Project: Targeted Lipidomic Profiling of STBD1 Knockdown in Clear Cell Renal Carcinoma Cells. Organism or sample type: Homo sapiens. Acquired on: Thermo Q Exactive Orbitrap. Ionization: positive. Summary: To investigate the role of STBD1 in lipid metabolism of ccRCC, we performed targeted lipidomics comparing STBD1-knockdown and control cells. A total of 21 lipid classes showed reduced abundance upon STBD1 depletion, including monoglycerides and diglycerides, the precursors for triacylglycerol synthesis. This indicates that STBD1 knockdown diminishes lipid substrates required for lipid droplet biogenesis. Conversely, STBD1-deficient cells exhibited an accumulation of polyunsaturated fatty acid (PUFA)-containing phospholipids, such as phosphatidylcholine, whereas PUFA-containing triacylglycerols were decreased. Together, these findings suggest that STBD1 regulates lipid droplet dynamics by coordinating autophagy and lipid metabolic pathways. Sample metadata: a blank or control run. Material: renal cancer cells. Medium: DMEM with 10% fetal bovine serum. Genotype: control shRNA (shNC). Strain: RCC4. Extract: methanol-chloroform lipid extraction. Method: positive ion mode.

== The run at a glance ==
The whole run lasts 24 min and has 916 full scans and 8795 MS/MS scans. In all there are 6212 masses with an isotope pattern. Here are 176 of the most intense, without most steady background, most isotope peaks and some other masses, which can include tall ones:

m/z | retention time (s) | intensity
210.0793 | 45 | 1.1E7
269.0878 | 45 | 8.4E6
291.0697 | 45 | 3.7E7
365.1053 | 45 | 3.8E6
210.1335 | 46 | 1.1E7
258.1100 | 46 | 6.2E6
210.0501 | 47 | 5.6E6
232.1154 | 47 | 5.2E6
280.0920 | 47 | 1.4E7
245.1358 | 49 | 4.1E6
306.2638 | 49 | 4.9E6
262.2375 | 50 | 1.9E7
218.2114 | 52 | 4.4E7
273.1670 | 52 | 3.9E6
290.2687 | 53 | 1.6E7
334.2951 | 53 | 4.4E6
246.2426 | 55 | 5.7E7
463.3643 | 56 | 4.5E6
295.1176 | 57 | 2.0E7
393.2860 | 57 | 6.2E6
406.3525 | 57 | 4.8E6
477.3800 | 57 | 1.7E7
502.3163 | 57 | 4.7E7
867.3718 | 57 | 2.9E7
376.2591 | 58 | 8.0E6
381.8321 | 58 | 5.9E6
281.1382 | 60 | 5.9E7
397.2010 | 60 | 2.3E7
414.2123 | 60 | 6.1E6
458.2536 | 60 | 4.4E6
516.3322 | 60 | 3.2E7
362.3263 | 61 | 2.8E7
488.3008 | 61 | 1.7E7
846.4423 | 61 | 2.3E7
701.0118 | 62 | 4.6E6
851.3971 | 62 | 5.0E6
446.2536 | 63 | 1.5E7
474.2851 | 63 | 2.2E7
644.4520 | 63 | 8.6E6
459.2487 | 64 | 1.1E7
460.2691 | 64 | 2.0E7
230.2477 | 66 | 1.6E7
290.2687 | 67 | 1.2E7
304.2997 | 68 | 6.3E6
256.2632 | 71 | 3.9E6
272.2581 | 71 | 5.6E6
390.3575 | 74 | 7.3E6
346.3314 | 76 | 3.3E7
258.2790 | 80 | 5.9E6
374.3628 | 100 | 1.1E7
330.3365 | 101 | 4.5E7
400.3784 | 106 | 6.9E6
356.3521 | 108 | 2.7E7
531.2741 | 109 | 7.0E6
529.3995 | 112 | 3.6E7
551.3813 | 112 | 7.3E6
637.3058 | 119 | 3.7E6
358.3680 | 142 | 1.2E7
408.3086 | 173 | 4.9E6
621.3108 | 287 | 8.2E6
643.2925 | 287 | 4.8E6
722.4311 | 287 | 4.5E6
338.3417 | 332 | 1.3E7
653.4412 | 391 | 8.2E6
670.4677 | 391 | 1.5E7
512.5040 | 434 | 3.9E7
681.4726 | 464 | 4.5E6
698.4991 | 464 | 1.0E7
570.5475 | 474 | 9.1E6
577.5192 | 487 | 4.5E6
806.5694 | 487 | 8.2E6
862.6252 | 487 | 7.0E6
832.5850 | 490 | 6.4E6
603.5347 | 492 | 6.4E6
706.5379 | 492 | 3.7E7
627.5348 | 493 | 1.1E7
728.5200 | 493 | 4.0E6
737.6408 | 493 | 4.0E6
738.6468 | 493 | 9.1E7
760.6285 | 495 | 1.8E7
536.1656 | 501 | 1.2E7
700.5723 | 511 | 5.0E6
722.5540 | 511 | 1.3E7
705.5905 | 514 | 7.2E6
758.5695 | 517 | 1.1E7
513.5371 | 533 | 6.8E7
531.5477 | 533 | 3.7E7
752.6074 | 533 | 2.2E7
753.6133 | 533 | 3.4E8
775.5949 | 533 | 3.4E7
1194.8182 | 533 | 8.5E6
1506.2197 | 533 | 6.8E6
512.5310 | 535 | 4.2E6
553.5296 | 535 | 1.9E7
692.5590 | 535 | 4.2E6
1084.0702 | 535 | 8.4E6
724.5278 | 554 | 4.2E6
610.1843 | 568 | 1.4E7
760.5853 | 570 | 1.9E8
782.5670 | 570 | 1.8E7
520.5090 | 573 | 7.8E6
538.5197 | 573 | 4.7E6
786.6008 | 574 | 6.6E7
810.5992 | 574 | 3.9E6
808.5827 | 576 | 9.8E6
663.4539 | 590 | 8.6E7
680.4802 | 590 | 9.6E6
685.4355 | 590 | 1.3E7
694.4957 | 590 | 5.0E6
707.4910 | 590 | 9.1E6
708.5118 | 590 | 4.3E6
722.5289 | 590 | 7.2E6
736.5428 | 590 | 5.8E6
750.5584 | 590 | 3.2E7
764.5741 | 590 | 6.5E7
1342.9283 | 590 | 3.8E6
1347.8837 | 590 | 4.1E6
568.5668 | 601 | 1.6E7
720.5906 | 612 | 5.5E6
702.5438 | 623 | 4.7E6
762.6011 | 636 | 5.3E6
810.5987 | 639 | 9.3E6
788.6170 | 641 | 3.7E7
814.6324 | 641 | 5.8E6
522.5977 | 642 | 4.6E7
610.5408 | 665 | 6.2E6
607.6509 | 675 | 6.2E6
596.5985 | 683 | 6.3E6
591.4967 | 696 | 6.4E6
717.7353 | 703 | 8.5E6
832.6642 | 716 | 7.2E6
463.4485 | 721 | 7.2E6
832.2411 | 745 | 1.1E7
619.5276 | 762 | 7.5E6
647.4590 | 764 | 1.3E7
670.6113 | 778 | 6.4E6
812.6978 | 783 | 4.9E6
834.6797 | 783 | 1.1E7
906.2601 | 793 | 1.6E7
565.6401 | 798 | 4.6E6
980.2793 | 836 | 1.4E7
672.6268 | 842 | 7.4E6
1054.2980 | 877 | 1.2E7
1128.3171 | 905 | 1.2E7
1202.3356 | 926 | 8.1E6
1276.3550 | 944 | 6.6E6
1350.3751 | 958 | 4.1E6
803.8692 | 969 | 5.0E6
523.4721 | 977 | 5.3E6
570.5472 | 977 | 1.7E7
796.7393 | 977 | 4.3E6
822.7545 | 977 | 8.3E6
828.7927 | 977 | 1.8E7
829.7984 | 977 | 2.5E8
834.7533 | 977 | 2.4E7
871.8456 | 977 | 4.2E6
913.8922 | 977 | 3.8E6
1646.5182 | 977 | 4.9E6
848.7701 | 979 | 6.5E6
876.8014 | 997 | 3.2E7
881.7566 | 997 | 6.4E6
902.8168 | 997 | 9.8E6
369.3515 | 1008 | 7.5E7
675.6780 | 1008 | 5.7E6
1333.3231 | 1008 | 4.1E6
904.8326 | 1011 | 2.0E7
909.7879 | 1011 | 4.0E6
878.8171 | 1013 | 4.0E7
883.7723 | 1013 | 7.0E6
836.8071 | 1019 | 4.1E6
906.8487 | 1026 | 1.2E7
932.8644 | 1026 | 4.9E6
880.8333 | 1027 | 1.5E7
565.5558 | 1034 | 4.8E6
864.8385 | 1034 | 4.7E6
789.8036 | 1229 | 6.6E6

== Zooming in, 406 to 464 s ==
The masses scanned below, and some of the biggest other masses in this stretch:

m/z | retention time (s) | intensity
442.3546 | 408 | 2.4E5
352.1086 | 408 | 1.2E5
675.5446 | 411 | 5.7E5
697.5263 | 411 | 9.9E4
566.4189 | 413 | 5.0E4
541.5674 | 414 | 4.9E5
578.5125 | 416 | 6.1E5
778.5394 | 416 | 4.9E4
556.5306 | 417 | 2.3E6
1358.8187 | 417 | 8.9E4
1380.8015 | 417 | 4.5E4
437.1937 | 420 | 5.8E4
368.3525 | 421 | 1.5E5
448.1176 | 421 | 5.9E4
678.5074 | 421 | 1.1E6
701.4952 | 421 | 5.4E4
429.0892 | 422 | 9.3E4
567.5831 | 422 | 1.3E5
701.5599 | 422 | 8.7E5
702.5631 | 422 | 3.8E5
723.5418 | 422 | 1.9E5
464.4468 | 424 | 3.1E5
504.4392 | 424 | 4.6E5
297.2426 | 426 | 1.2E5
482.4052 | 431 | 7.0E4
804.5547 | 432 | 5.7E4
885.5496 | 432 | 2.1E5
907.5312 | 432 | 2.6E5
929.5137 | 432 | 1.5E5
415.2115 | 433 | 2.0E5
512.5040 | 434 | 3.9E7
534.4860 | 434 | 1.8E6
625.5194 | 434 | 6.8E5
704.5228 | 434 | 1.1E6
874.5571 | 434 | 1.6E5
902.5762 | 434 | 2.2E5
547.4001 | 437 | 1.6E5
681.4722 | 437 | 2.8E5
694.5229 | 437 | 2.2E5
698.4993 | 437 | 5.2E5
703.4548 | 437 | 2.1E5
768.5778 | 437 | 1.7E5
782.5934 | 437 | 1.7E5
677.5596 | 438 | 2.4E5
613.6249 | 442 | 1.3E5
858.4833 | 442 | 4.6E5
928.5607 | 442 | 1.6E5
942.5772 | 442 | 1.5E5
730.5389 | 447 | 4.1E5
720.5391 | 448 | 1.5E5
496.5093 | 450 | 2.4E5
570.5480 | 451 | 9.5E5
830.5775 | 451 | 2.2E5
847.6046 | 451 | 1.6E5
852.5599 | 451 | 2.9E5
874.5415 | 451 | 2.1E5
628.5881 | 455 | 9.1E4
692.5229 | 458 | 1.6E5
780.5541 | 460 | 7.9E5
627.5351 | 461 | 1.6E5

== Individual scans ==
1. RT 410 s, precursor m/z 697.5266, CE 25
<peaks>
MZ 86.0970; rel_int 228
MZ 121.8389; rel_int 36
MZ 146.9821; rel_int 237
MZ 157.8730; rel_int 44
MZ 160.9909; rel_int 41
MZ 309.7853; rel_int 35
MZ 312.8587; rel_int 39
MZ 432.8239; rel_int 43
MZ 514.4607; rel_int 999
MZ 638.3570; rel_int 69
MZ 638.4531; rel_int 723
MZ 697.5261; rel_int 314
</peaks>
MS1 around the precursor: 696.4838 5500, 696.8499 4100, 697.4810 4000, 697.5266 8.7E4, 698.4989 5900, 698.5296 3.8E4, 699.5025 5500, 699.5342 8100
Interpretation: [M+Na]+ of SM 32:1;O2, C37H75N2O6P. Estimated probability 0.95.
Fragment ions:
  m/z 697.5261 C37H75N2NaO6P+ (precursor)
  m/z 638.4531 C34H66NNaO6P+
  m/z 514.4607 C32H61NNaO2+
  m/z 146.9821 C2H5NaO4P+
  m/z 86.0970 C5H12N+

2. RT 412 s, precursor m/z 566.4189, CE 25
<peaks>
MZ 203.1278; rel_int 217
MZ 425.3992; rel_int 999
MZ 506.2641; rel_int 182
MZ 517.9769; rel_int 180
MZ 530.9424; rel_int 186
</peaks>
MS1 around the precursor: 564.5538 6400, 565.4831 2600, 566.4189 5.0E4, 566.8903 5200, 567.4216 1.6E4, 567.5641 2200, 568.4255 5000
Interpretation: Fragments are those of a lysophosphatidylethanolamine. Mass fits LPE 24:0, C29H60NO7P, as [M+H]+. Branching and the place of the chain on the backbone are not determined.
Fragment ions:
  m/z 203.1278 C10H19O4+

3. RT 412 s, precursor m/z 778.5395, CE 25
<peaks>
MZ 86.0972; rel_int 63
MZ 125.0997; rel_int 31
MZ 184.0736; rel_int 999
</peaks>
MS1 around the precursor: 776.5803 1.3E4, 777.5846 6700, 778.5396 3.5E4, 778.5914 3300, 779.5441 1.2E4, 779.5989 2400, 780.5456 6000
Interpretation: Likely formula C44H76NO8P ([M+H]+, ion C44H77NO8P+). Estimated probability 0.94. Likely class: Glycerophospholipids.
Fragment ions:
  m/z 184.0736 C5H15NO4P+
  m/z 86.0972 C5H12N+

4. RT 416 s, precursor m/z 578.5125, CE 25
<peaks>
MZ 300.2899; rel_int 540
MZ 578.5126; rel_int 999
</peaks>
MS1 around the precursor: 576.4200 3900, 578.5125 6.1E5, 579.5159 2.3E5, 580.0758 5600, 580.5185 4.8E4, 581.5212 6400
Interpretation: Best ion formula, uncertain: C34H69NNaO4+. This ion alone may not settle the call.

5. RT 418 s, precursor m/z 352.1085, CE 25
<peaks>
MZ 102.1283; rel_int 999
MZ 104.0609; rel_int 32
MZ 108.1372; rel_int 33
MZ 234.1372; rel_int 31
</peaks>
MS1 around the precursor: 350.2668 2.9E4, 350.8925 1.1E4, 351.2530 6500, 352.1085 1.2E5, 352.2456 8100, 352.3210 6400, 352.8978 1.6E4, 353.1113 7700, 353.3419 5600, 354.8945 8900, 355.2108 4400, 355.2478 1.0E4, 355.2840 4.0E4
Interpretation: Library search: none. Tentative formulas, best first: C9H22NO13+ 0.37. Low-mass fragments fit 102.1283 C6H16N+.

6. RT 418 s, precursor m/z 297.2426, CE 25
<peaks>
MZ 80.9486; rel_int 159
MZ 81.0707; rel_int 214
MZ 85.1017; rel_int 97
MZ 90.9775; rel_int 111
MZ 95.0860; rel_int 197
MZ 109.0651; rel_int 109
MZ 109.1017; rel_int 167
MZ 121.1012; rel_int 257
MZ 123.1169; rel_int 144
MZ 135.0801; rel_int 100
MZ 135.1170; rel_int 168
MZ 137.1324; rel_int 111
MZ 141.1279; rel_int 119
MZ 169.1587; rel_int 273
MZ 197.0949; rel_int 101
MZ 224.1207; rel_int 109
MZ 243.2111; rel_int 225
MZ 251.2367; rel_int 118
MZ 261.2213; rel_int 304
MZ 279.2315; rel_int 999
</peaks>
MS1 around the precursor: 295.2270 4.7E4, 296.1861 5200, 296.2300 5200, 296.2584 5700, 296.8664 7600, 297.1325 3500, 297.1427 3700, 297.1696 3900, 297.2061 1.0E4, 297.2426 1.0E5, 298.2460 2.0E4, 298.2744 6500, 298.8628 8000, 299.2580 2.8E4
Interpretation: The ion is C18H33O3+. Estimated probability 1.00.
Fragment ions:
  m/z 243.2111 C18H27+
  m/z 169.1587 C11H21O+
  m/z 141.1279 C9H17O+
  m/z 137.1324 C10H17+
  m/z 135.1170 C10H15+
  m/z 135.0801 C9H11O+
  m/z 123.1169 C9H15+
  m/z 121.1012 C9H13+
  m/z 109.1017 C8H13+
  m/z 109.0651 C7H9O+
  m/z 95.0860 C7H11+
  m/z 85.1017 C6H13+
  m/z 81.0707 C6H9+

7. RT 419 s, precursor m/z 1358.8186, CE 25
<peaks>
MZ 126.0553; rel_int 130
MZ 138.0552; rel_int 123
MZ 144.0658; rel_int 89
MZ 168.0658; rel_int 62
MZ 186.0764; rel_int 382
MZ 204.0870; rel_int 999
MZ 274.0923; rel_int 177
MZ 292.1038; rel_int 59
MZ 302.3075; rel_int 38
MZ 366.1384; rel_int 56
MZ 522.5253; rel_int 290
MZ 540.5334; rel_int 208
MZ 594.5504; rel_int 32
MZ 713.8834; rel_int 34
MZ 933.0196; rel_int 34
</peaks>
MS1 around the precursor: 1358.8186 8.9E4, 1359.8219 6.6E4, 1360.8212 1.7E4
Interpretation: [M+H]+ of C65H119N3O26; a weak lead is GM2 d18:0/16:0, CCCCCCCCCCCCCCCC(=O)NC(COC1OC(CO)C(OC2OC(CO)C(OC3OC(CO)C(O)C(O)C3NC(C)=O)C(OC3(C(=O)O)CC(O)C(NC(C)=O)C(C(O)C(O)CO)O3)C2O)C(O)C1O)C(O)CCCCCCCCCCCCCCC or something close to it. Estimated probability 0.51.
Structure candidates for C65H119N3O26 [M+H]+, most likely first:
  GM2 d18:0/16:0, CCCCCCCCCCCCCCCC(=O)NC(COC1OC(CO)C(OC2OC(CO)C(OC3OC(CO)C(O)C(O)C3NC(C)=O)C(OC3(C(=O)O)CC(O)C(NC(C)=O)C(C(O)C(O)CO)O3)C2O)C(O)C1O)C(O)CCCCCCCCCCCCCCC: 15%
  none of these: 85%
Fragment ions:
  m/z 292.1038 C11H18NO8+
  m/z 204.0870 C8H14NO5+
  m/z 186.0764 C8H12NO4+
  m/z 168.0658 C8H10NO3+
  m/z 144.0658 C6H10NO3+
  m/z 138.0552 C7H8NO2+
  m/z 126.0553 C6H8NO2+

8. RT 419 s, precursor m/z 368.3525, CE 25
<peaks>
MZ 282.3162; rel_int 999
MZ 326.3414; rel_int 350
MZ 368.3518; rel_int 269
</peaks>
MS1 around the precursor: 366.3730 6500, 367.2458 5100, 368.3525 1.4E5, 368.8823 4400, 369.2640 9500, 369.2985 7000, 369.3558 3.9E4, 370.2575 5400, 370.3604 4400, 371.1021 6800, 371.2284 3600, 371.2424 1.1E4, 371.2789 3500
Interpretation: The ion is C23H46NO2+. Estimated probability 0.99.
Fragment ions:
  m/z 368.3518 C23H46NO2+ (precursor)
  m/z 282.3162 C19H40N+

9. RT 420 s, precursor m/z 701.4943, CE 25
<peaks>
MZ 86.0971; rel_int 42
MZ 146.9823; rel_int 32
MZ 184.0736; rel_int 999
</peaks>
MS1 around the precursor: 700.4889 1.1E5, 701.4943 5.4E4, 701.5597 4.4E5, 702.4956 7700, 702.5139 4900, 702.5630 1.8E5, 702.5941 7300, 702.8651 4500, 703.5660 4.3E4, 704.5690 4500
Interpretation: The ion is C36H72NNaO8P+. Estimated probability 0.95. Likely class: Glycerophospholipids. The selected precursor is its M+1 isotope peak. The spectrum may be mixed.

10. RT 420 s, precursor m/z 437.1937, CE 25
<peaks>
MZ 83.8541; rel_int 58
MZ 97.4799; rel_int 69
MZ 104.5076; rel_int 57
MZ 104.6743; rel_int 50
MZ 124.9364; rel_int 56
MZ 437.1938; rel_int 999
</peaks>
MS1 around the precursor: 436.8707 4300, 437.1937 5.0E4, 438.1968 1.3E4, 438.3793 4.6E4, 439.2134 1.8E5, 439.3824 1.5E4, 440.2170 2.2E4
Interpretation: Best ion formula, uncertain: C24H30NaO6+. This ion alone may not settle the call.

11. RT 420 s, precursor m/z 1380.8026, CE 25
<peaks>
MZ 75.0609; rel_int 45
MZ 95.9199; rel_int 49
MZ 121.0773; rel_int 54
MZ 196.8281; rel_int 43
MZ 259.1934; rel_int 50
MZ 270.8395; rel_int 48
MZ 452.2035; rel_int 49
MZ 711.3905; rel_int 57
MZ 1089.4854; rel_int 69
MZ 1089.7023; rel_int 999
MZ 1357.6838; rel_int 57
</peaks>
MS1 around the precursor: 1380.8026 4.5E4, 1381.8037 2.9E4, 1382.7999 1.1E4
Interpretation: Appears at about the same time as scan 7, and the two masses fit one molecule, C65H119N3O26, as [M+H]+ there and [M+Na]+ here. That would make the ion C65H119N3NaO26+.
Fragment ions:
  m/z 1089.7023 C57H101O19+
  m/z 121.0773 C7H9N2+

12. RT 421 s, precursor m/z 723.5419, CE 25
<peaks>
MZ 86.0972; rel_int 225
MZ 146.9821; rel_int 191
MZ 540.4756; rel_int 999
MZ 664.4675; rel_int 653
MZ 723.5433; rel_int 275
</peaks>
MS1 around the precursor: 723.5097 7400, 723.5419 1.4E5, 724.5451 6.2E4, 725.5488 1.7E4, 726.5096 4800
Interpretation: The ion is C39H77N2NaO6P+.

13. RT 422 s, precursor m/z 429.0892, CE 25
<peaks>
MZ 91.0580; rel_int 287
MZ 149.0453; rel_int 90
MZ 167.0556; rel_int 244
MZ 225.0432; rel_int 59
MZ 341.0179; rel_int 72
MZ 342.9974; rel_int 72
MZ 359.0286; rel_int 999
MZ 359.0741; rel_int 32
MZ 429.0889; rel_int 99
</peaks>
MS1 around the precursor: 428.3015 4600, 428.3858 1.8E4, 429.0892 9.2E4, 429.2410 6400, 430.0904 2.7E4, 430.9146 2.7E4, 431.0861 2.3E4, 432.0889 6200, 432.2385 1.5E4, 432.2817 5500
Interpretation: Reads as siloxane background ion. Estimated probability 0.95.

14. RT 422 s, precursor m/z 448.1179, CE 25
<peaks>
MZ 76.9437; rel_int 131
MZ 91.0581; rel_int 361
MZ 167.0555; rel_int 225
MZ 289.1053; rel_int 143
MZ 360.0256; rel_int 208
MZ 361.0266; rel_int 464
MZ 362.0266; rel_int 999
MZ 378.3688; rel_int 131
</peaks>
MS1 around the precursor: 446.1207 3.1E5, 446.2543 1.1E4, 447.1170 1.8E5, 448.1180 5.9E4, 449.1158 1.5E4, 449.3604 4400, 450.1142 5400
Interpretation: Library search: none. Tentative formulas, best first: C20H22N3O7S+ 0.30.

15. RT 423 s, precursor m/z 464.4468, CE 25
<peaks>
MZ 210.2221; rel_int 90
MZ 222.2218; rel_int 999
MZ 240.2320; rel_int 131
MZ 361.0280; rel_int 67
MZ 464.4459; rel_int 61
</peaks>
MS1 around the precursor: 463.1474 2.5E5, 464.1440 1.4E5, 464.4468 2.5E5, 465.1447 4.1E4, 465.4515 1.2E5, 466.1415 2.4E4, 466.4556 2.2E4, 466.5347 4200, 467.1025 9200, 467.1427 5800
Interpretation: Best ion formula, uncertain: C30H58NO2+. This ion alone may not settle the call. Estimated probability 0.81.
Fragment ions:
  m/z 464.4459 C30H58NO2+ (precursor)
  m/z 222.2218 C15H28N+
  m/z 210.2221 C14H28N+

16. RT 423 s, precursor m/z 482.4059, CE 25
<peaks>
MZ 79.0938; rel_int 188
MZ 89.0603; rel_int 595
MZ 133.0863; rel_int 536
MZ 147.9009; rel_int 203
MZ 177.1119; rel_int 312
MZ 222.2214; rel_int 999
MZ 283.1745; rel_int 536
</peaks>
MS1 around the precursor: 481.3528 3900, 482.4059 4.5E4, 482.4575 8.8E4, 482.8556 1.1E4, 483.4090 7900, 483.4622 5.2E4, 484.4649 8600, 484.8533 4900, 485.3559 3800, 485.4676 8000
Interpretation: The ion is C25H56NO7+. A better scan would help confirm this. The spectrum may be mixed.

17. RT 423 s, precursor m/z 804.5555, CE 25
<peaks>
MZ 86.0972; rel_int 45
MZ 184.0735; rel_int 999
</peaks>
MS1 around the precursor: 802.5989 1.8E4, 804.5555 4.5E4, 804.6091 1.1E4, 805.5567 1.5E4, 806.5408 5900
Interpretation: PC 38:7, C46H78NO8P, [M+H]+; phosphatidylcholine by its class-specific fragments.
Fragment ions:
  m/z 184.0735 C5H15NO4P+
  m/z 86.0972 C5H12N+

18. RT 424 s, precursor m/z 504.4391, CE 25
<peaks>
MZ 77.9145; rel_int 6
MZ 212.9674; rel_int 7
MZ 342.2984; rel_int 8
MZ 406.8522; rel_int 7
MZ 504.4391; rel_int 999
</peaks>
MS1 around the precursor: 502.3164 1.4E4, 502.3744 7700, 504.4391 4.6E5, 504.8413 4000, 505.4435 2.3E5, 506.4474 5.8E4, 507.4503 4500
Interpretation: The ion is C30H59NNaO3+. This ion alone may not settle the call.

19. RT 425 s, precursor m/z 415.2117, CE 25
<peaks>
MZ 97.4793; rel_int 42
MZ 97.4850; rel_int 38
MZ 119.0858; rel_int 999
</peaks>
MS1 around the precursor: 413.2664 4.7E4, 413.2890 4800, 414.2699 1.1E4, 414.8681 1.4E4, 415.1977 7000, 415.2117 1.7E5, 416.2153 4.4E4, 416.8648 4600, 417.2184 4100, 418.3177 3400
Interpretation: The ion is C24H31O6+. A better scan would help confirm this. Estimated probability 0.94.
Structure candidates, most likely first:
  Schizandrin, COc1cc2c(c(OC)c1OC)-c1c(cc(OC)c(OC)c1OC)CC(C)(O)C(C)C2 as [M+H-H2O]+: 38%
  Dimethyldibenzylidene sorbitol, Cc1ccc(C2OC3COC(c4ccc(C)c(C)c4)OC3C(C(O)CO)O2)cc1C as [M+H]+: 4%
  CCc1ccc(C2OC3COC(c4ccc(CC)cc4)OC3C(C(O)CO)O2)cc1 as [M+H]+: 3%
  none of these: 55%
Fragment ions:
  m/z 119.0858 C9H11+

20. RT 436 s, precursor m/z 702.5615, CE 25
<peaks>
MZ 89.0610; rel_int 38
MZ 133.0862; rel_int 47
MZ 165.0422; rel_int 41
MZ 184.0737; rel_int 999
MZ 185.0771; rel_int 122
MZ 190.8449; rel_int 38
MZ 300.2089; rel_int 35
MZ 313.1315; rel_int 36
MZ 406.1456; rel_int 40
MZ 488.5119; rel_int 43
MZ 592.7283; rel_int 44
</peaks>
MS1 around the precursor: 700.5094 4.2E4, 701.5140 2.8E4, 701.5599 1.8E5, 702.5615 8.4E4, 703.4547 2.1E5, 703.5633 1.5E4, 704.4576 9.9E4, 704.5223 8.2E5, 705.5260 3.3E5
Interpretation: [M+H]+ of SM 34:2;O2, C39H77N2O6P. The selected precursor is its M+1 isotope peak. Estimated probability 0.91.

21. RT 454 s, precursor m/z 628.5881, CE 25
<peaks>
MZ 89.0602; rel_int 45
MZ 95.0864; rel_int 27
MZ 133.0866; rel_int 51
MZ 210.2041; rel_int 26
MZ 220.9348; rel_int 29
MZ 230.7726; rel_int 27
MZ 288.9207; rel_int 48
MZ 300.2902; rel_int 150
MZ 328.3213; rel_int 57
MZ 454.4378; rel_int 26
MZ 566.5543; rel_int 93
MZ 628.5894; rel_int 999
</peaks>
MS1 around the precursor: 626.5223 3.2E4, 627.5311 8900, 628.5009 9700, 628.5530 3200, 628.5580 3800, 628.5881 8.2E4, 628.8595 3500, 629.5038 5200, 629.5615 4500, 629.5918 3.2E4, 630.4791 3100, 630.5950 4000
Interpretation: The ion is C38H78NO5+. Estimated probability 0.99.
Fragment ions:
  m/z 628.5894 C38H78NO5+ (precursor)
  m/z 566.5543 C36H72NO3+
  m/z 300.2902 C18H38NO2+
  m/z 95.0864 C7H11+

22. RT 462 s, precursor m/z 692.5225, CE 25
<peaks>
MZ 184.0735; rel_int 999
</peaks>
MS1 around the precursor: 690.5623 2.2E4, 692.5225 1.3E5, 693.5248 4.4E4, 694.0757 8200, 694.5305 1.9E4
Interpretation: The ion is C37H75NO8P+. Estimated probability 0.97. Likely class: Glycerophospholipids.
Fragment ions:
  m/z 184.0735 C5H15NO4P+

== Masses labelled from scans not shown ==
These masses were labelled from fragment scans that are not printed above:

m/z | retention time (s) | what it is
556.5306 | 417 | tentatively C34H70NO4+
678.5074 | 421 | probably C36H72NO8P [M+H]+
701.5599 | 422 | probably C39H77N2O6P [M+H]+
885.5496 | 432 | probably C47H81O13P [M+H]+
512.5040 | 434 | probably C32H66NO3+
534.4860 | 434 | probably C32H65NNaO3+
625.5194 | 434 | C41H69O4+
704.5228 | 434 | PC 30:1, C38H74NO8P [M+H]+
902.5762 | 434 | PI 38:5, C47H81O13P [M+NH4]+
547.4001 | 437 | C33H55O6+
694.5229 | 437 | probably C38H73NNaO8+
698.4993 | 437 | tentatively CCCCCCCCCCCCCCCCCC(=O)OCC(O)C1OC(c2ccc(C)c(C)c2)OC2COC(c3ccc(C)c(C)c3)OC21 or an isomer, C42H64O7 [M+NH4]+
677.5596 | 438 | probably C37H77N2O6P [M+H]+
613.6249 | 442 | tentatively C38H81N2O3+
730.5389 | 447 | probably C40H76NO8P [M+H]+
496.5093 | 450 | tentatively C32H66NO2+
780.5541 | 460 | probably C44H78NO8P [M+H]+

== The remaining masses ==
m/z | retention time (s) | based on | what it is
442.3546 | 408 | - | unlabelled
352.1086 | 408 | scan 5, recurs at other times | unlabelled (perhaps background, or a peak's tail)
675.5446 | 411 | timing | probably [M+H]+ of the molecule that gives 697.5263 (SM 32:1;O2)
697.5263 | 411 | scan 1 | SM 32:1;O2, C37H75N2O6P [M+Na]+
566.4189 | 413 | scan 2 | LPE 24:0, C29H60NO7P [M+H]+
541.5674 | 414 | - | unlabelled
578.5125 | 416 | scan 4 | tentatively C34H69NNaO4+
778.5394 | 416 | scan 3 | probably C44H76NO8P [M+H]+
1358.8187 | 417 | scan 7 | tentatively GM2 d18:0/16:0 or an isomer, C65H119N3O26 [M+H]+
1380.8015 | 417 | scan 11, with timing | probably [M+Na]+ of the molecule that gives 1358.8187 (tentatively GM2 d18:0/16:0 or an isomer)
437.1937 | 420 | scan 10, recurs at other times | tentatively C24H30NaO6+ (perhaps background, or a peak's tail)
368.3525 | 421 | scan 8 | C23H46NO2+
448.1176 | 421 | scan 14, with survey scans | probably an isotope peak of 445.1204
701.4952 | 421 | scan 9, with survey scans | probably an isotope peak of 700.4893
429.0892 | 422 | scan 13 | probably a siloxane background ion
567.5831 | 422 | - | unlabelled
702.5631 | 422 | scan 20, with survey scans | probably an isotope peak of 701.5599
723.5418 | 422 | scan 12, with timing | probably [M+Na]+ of the molecule that gives 701.5599 (C39H77N2O6P)
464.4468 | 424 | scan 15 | tentatively C30H58NO2+
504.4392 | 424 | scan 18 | probably C30H59NNaO3+
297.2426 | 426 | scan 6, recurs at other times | C18H33O3+ (perhaps background, or a peak's tail)
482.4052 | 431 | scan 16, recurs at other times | probably C25H56NO7+ (the spectrum may be mixed) (perhaps background, or a peak's tail)
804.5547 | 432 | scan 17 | PC 38:7, C46H78NO8P [M+H]+
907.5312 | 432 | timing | probably [M+Na]+ of the molecule that gives 902.5762 (PI 38:5)
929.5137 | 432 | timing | probably [M+2Na-H]+ of the molecule that gives 902.5762 (PI 38:5)
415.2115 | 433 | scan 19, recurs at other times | probably C24H31O6+ (perhaps background, or a peak's tail)
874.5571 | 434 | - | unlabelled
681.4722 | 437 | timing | probably [M+H]+ of the molecule that gives 698.4993 (C42H64O7)
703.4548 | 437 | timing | probably [M+Na]+ of the molecule that gives 698.4993 (C42H64O7)
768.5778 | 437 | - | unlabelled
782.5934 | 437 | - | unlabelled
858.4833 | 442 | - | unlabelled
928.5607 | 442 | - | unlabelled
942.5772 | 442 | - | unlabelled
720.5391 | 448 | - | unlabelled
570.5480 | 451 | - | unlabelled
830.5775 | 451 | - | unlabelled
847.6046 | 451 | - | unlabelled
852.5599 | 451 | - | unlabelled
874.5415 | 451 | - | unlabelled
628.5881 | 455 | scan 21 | C38H78NO5+
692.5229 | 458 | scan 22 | C37H75NO8P+
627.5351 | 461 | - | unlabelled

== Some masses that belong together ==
- At 411 s, 2 masses probably come from one molecule, SM 32:1;O2 (C37H75N2O6P): 697.5263 [M+Na]+ and 675.5446 [M+H]+.
- At 417 s, 2 masses probably come from one molecule, tentatively GM2 d18:0/16:0 or an isomer (C65H119N3O26): 1358.8187 [M+H]+ and 1380.8015 [M+Na]+.
- At 422 s, 2 masses probably come from one molecule, C39H77N2O6P: 701.5599 [M+H]+ and 723.5418 [M+Na]+.
- At 434 s, 3 masses probably come from one molecule, PI 38:5 (C47H81O13P): 902.5762 [M+NH4]+, 907.5312 [M+Na]+ and 929.5137 [M+2Na-H]+.
- At 437 s, 3 masses probably come from one molecule, tentatively CCCCCCCCCCCCCCCCCC(=O)OCC(O)C1OC(c2ccc(C)c(C)c2)OC2COC(c3ccc(C)c(C)c3)OC21 or an isomer (C42H64O7): 698.4993 [M+NH4]+, 681.4722 [M+H]+ and 703.4548 [M+Na]+.